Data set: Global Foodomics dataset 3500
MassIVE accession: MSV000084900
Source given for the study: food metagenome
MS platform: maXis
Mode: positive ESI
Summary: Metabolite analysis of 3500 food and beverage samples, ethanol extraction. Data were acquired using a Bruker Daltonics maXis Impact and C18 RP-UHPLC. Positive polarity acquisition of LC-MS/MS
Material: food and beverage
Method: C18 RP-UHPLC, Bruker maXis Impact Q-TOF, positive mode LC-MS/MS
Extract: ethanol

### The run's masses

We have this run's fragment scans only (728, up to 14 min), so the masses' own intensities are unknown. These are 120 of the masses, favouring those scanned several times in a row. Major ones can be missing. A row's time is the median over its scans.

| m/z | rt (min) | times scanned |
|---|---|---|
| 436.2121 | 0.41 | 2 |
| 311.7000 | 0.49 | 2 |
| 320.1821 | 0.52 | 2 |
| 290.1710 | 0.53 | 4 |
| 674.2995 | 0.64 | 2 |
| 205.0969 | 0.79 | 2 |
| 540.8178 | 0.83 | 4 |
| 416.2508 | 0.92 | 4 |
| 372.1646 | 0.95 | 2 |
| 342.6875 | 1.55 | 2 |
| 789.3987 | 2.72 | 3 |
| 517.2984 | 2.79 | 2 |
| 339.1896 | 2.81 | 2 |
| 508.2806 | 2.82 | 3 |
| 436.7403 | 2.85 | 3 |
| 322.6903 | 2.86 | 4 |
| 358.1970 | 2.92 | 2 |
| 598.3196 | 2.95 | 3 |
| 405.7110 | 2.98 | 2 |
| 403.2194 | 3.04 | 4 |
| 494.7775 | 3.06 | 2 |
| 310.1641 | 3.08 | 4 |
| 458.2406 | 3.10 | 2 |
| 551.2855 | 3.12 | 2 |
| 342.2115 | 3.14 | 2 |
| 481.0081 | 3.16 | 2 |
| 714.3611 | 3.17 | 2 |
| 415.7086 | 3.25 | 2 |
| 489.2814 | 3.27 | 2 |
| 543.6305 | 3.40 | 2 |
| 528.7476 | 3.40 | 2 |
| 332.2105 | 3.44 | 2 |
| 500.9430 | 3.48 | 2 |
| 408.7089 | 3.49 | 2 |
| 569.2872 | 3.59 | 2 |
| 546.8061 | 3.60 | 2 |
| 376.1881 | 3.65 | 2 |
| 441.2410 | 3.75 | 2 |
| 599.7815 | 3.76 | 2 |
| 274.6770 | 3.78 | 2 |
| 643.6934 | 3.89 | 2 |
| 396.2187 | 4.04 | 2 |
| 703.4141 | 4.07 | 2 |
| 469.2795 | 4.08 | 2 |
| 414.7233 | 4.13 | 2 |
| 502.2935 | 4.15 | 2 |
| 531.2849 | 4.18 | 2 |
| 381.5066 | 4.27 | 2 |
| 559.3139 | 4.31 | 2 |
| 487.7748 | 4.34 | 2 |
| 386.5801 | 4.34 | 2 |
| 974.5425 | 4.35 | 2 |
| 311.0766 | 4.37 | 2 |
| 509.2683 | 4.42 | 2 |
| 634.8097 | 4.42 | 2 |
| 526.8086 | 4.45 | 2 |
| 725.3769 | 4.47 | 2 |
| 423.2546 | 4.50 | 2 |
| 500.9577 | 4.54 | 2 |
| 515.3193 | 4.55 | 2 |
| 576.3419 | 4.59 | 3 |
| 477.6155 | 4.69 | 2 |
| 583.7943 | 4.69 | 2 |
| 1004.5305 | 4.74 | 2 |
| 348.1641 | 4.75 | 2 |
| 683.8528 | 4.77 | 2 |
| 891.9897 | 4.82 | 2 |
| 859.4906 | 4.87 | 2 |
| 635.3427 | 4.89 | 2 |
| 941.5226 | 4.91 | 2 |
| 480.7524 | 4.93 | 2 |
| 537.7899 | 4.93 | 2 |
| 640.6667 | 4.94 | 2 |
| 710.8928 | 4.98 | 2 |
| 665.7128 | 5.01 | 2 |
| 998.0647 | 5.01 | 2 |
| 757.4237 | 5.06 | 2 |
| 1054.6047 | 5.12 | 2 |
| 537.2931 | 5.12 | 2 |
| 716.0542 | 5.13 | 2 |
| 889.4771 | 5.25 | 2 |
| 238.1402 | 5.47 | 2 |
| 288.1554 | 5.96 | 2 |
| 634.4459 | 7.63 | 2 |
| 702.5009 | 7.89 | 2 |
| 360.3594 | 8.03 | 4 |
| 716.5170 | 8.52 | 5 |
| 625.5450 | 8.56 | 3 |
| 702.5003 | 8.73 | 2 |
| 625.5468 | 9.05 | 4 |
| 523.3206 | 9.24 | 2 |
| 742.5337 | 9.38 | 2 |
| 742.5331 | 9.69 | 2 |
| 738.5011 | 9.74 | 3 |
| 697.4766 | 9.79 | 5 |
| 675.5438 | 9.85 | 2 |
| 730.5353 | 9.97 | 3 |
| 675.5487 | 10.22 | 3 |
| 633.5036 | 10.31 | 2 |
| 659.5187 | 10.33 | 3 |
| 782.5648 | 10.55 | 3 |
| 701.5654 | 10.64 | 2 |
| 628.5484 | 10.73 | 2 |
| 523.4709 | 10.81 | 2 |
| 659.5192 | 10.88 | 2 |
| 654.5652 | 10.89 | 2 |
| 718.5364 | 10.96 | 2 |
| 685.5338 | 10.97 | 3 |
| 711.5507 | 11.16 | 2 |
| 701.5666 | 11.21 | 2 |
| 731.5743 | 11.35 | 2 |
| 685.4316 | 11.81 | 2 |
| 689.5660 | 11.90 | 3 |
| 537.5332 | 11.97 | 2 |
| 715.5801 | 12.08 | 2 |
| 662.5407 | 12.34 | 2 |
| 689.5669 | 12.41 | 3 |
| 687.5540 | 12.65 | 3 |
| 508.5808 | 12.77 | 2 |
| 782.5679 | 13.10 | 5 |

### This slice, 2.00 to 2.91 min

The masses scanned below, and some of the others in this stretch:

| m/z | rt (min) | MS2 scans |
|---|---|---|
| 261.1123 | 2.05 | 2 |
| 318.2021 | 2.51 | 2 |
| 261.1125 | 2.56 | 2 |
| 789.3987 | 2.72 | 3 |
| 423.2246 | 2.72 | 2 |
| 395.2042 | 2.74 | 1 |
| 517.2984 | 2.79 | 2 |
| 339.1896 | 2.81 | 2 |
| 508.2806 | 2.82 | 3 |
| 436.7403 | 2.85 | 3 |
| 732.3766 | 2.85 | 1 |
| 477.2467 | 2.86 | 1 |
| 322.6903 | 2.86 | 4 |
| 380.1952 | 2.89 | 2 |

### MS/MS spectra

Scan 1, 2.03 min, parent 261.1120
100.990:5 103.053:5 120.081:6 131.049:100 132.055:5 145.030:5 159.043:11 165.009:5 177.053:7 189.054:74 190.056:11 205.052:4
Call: Ion formula C15H17O4+; adduct and structure open. (p = 1.00).
Assigned peaks:
- 103.053 C8H7+
- 131.049 C9H7O+
- 159.043 C10H7O2+
- 177.053 C10H9O3+
- 189.054 C11H9O3+

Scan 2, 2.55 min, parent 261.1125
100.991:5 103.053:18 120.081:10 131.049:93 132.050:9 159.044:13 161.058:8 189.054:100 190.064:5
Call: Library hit: Meranzin; C15H18O5; [M+H-H2O]+; CC(C)(O)C(O)Cc1c(OC)ccc2ccc(=O)oc12.
Assigned peaks:
- 103.053 C8H7+
- 131.049 C9H7O+
- 159.044 C10H7O2+
- 161.058 C10H9O2+
- 189.054 C11H9O3+

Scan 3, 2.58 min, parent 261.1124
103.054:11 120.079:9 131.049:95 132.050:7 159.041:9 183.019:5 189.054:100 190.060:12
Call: Likely formula C15H16O4 ([M+H]+, ion C15H17O4+). (p = 0.73).
Assigned peaks:
- 103.054 C8H7+
- 131.049 C9H7O+
- 159.041 C10H7O2+
- 189.054 C11H9O3+
Chance of each structure:
- Meranzin, COc1ccc2ccc(=O)oc2c1CC(O)C(C)(C)O as [M+H-H2O]+ 0.13
- Isomeranzin, COc1ccc2ccc(=O)oc2c1CC(=O)C(C)C as [M+H]+ 0.09
- Meranzin, COc1ccc2ccc(=O)oc2c1CC1OC1(C)C as [M+H]+ 0.08
- not listed 0.70

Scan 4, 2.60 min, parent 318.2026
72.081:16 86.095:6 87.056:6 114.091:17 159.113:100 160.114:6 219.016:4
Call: Likely formula C14H27N3O5 ([M+H]+, ion C14H28N3O5+). (p = 0.98).
Assigned peaks:
- 72.081 C4H10N+
- 86.095 C5H12N+
- 87.056 C3H7N2O+
- 114.091 C6H12NO+
- 159.113 C7H15N2O2+
Chance of each structure for C14H27N3O5 [M+H]+:
- Ser-Val-Leu, CC(C)CC(NC(=O)C(NC(=O)C(N)CO)C(C)C)C(=O)O 0.15
- Ser-Val-Ile, CCC(C)C(NC(=O)C(NC(=O)C(N)CO)C(C)C)C(=O)O 0.12
- not listed 0.73

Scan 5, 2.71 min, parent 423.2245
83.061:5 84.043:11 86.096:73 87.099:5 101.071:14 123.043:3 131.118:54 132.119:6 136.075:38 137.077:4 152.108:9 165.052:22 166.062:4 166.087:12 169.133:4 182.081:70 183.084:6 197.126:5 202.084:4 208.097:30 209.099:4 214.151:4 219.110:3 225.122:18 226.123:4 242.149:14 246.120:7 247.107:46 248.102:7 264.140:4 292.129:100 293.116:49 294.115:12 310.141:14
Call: Tentatively Leu-Gln-Tyr, CC(C)CC(N)C(=O)NC(CCC(N)=O)C(=O)NC(Cc1ccc(O)cc1)C(=O)O or a related isomer (C20H30N4O6, [M+H]+). (p = 0.52). Class: Polypeptides.
Assigned peaks:
- 83.061 C4H7N2+
- 86.096 C5H12N+
- 101.071 C4H9N2O+
- 131.118 C6H15N2O+
- 136.075 C8H10NO+
- 152.108 C9H14NO+
- 166.087 C9H12NO2+
- 182.081 C9H12NO3+
- 197.126 C10H17N2O2+
- 208.097 C11H14NO3+
- 225.122 C11H17N2O3+
- 242.149 C11H20N3O3+
- 247.107 C13H15N2O3+
- 248.102 C12H14N3O3+
Chance of each structure for C20H30N4O6 [M+H]+:
- Leu-Gln-Tyr, CC(C)CC(N)C(=O)NC(CCC(N)=O)C(=O)NC(Cc1ccc(O)cc1)C(=O)O 0.41
- Ile-Gln-Tyr, CCC(C)C(N)C(=O)NC(CCC(N)=O)C(=O)NC(Cc1ccc(O)cc1)C(=O)O 0.16
- not listed 0.43

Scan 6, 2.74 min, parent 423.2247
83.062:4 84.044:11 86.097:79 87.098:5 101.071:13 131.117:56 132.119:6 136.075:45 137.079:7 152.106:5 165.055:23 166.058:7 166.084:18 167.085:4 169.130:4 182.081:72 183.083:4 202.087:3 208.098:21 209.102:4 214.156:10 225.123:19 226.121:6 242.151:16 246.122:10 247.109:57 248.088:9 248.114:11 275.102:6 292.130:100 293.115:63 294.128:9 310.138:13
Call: Tentatively Leu-Gln-Tyr, CC(C)CC(N)C(=O)NC(CCC(N)=O)C(=O)NC(Cc1ccc(O)cc1)C(=O)O or a related isomer (C20H30N4O6, [M+H]+). (p = 0.52). Class: Polypeptides. This scan alone may not settle the call.
Assigned peaks:
- 83.062 C4H7N2+
- 84.044 C4H6NO+
- 86.097 C5H12N+
- 101.071 C4H9N2O+
- 131.117 C6H15N2O+
- 136.075 C8H10NO+
- 152.106 C9H14NO+
- 165.055 C9H9O3+
- 166.084 C9H12NO2+
- 182.081 C9H12NO3+
- 208.098 C11H14NO3+
- 225.123 C11H17N2O3+
- 226.121 C15H16NO+
- 246.122 C13H16N3O2+
- 275.102 C14H15N2O4+
- 310.138 C14H20N3O5+
Chance of each structure for C20H30N4O6 [M+H]+:
- Leu-Gln-Tyr, CC(C)CC(N)C(=O)NC(CCC(N)=O)C(=O)NC(Cc1ccc(O)cc1)C(=O)O 0.37
- Ile-Gln-Tyr, CCC(C)C(N)C(=O)NC(CCC(N)=O)C(=O)NC(Cc1ccc(O)cc1)C(=O)O 0.14
- not listed 0.49

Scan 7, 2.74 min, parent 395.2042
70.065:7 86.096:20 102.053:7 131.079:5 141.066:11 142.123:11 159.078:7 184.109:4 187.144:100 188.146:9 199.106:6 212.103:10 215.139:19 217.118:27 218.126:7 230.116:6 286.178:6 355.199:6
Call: Precursor loses C6H12O6 to 215.139. Fragments with one fitting formula: 102.053 C4H8NO2+, 86.096 C5H12N+, 70.065 C4H8N+. Commonly read as 86.096 (leucine or isoleucine immonium), though other structures fit. Formula: undetermined. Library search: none.

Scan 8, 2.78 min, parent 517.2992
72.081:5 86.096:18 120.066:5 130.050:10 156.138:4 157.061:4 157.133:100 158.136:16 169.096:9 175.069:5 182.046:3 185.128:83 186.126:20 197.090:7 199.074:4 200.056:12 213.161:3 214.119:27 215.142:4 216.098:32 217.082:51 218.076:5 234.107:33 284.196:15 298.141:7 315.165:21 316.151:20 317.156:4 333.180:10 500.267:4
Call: Likely formula C22H40N6O8 ([M+H]+, ion C22H41N6O8+). (p = 0.98).
Assigned peaks:
- 72.081 C4H10N+
- 86.096 C5H12N+
- 120.066 C4H10NO3+
- 130.050 C5H8NO3+
- 157.061 C6H9N2O3+
- 157.133 C8H17N2O+
- 169.096 C8H13N2O2+
- 185.128 C9H17N2O2+
- 186.126 C13H16N+
- 214.119 C9H16N3O3+
- 216.098 C8H14N3O4+
- 218.076 C7H12N3O5+
- 234.107 C8H16N3O5+
- 298.141 C13H20N3O5+
- 315.165 C13H23N4O5+
- 316.151 C13H22N3O6+

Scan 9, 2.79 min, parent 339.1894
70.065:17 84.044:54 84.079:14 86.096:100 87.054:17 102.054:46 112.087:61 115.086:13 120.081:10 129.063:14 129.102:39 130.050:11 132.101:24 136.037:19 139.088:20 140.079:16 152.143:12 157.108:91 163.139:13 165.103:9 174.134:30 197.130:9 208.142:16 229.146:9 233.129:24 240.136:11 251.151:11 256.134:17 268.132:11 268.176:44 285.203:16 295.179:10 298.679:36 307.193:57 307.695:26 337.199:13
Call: Fragments with one fitting formula: 152.143 C10H18N+, 115.086 C5H11N2O+, 102.054 C4H8NO2+, 87.054 C3H7N2O+, 86.096 C5H12N+, 84.079 C5H10N+, 70.065 C4H8N+. Commonly read as 86.096 (leucine or isoleucine immonium), 70.065 (proline immonium), though other structures fit. Formula: undetermined. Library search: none.

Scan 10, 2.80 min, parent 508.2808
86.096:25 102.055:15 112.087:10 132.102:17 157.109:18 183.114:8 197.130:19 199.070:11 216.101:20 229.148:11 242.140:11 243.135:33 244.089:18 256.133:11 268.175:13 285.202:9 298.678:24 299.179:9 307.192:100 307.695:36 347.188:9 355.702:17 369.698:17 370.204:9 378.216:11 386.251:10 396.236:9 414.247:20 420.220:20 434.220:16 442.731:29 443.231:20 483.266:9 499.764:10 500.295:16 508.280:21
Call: Fragments with one fitting formula: 102.055 C4H8NO2+, 86.096 C5H12N+. Commonly read as 86.096 (leucine or isoleucine immonium), though other structures fit. Formula: undetermined. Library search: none.

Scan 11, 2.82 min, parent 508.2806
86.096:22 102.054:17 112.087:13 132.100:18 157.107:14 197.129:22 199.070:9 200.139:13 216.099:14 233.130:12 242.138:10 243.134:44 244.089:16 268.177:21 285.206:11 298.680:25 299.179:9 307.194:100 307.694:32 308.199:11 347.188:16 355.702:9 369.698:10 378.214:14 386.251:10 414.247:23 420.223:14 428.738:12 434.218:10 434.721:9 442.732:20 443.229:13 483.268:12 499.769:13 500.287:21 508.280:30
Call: Fragments with one fitting formula: 102.054 C4H8NO2+, 86.096 C5H12N+. Commonly read as 86.096 (leucine or isoleucine immonium), though other structures fit. Formula: undetermined. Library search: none.

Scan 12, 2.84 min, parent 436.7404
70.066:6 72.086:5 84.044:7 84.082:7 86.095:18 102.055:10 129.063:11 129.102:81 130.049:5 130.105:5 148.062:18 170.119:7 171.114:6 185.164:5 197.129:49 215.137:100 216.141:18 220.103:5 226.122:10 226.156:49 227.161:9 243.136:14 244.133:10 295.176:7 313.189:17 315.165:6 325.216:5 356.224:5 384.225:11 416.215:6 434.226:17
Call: Fragments with one fitting formula: 102.055 C4H8NO2+, 86.095 C5H12N+, 84.082 C5H10N+, 70.066 C4H8N+. Commonly read as 86.095 (leucine or isoleucine immonium), though other structures fit. Formula: undetermined. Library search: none.

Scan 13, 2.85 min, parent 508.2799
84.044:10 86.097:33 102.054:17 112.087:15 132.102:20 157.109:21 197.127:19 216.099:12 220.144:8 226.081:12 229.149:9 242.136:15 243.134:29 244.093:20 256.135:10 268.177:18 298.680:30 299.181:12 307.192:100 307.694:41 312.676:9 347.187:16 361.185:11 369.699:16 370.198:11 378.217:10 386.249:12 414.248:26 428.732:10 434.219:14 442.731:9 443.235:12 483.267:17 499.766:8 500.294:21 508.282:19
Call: Fragments with one fitting formula: 102.054 C4H8NO2+, 86.097 C5H12N+. Commonly read as 86.097 (leucine or isoleucine immonium), though other structures fit. Formula: undetermined. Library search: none.

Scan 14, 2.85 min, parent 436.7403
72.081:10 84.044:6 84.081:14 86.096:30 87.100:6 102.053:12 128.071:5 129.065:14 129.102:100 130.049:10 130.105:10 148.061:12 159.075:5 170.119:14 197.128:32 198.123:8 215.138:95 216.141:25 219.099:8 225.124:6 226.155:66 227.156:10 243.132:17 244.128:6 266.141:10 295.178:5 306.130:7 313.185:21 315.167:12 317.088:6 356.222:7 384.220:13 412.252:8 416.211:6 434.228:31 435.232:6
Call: Fragments with one fitting formula: 102.053 C4H8NO2+, 86.096 C5H12N+, 84.081 C5H10N+, 72.081 C4H10N+. Commonly read as 86.096 (leucine or isoleucine immonium), though other structures fit. Formula: undetermined. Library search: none.

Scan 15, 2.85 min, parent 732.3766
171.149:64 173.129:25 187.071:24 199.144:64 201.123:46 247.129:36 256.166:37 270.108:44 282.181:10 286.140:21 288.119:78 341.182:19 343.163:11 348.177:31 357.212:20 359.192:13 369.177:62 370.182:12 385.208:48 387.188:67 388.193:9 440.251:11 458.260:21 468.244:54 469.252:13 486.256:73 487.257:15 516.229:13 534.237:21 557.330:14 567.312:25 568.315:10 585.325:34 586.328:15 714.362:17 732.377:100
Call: Likely formula C31H53N7O13 ([M+H]+, ion C31H54N7O13+). (p = 0.79).
Assigned peaks:
- 171.149 C9H19N2O+
- 173.129 C8H17N2O2+
- 199.144 C10H19N2O2+
- 201.123 C9H17N2O3+
- 714.362 C31H52N7O12+
- 732.377 C31H54N7O13+ (precursor)
Chance of each structure for C31H53N7O13 [M+H]+:
- CC(C)C(N)C(=O)NC(C(=O)NCC(=O)NC(CCC(=O)O)C(=O)NC(C(=O)NC(C(=O)NC(CCC(=O)O)C(=O)O)C(C)C)C(C)O)C(C)C (in silico) 0.17
- not listed 0.83

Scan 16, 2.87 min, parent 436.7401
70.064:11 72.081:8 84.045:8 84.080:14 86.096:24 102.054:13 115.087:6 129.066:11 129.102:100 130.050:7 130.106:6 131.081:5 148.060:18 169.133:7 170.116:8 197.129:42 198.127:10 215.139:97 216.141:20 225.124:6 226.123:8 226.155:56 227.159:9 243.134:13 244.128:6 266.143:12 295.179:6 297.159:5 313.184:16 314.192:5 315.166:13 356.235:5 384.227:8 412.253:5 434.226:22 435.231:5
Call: Fragments with one fitting formula: 115.087 C5H11N2O+, 102.054 C4H8NO2+, 86.096 C5H12N+, 84.080 C5H10N+, 84.045 C4H6NO+, 72.081 C4H10N+, 70.064 C4H8N+. Commonly read as 86.096 (leucine or isoleucine immonium), though other structures fit. Formula: undetermined. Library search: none.

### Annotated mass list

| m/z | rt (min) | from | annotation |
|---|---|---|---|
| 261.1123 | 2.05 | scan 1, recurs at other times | C15H17O4+ (perhaps background, or a peak's tail) |
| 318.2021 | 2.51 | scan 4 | probably C14H27N3O5 [M+H]+ |
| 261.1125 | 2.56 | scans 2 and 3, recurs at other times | putatively Meranzin, C15H18O5 [M+H-H2O]+ (perhaps background, or a peak's tail) |
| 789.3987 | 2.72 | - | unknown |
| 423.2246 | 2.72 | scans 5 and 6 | tentatively Leu-Gln-Tyr or an isomer, C20H30N4O6 [M+H]+ |
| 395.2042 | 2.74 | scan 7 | unknown |
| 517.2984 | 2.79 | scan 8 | probably C22H40N6O8 [M+H]+ |
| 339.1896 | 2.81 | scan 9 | unknown |
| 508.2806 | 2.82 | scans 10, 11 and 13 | unknown |
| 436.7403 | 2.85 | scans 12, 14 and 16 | unknown |
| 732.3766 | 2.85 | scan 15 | probably C31H53N7O13 [M+H]+ |
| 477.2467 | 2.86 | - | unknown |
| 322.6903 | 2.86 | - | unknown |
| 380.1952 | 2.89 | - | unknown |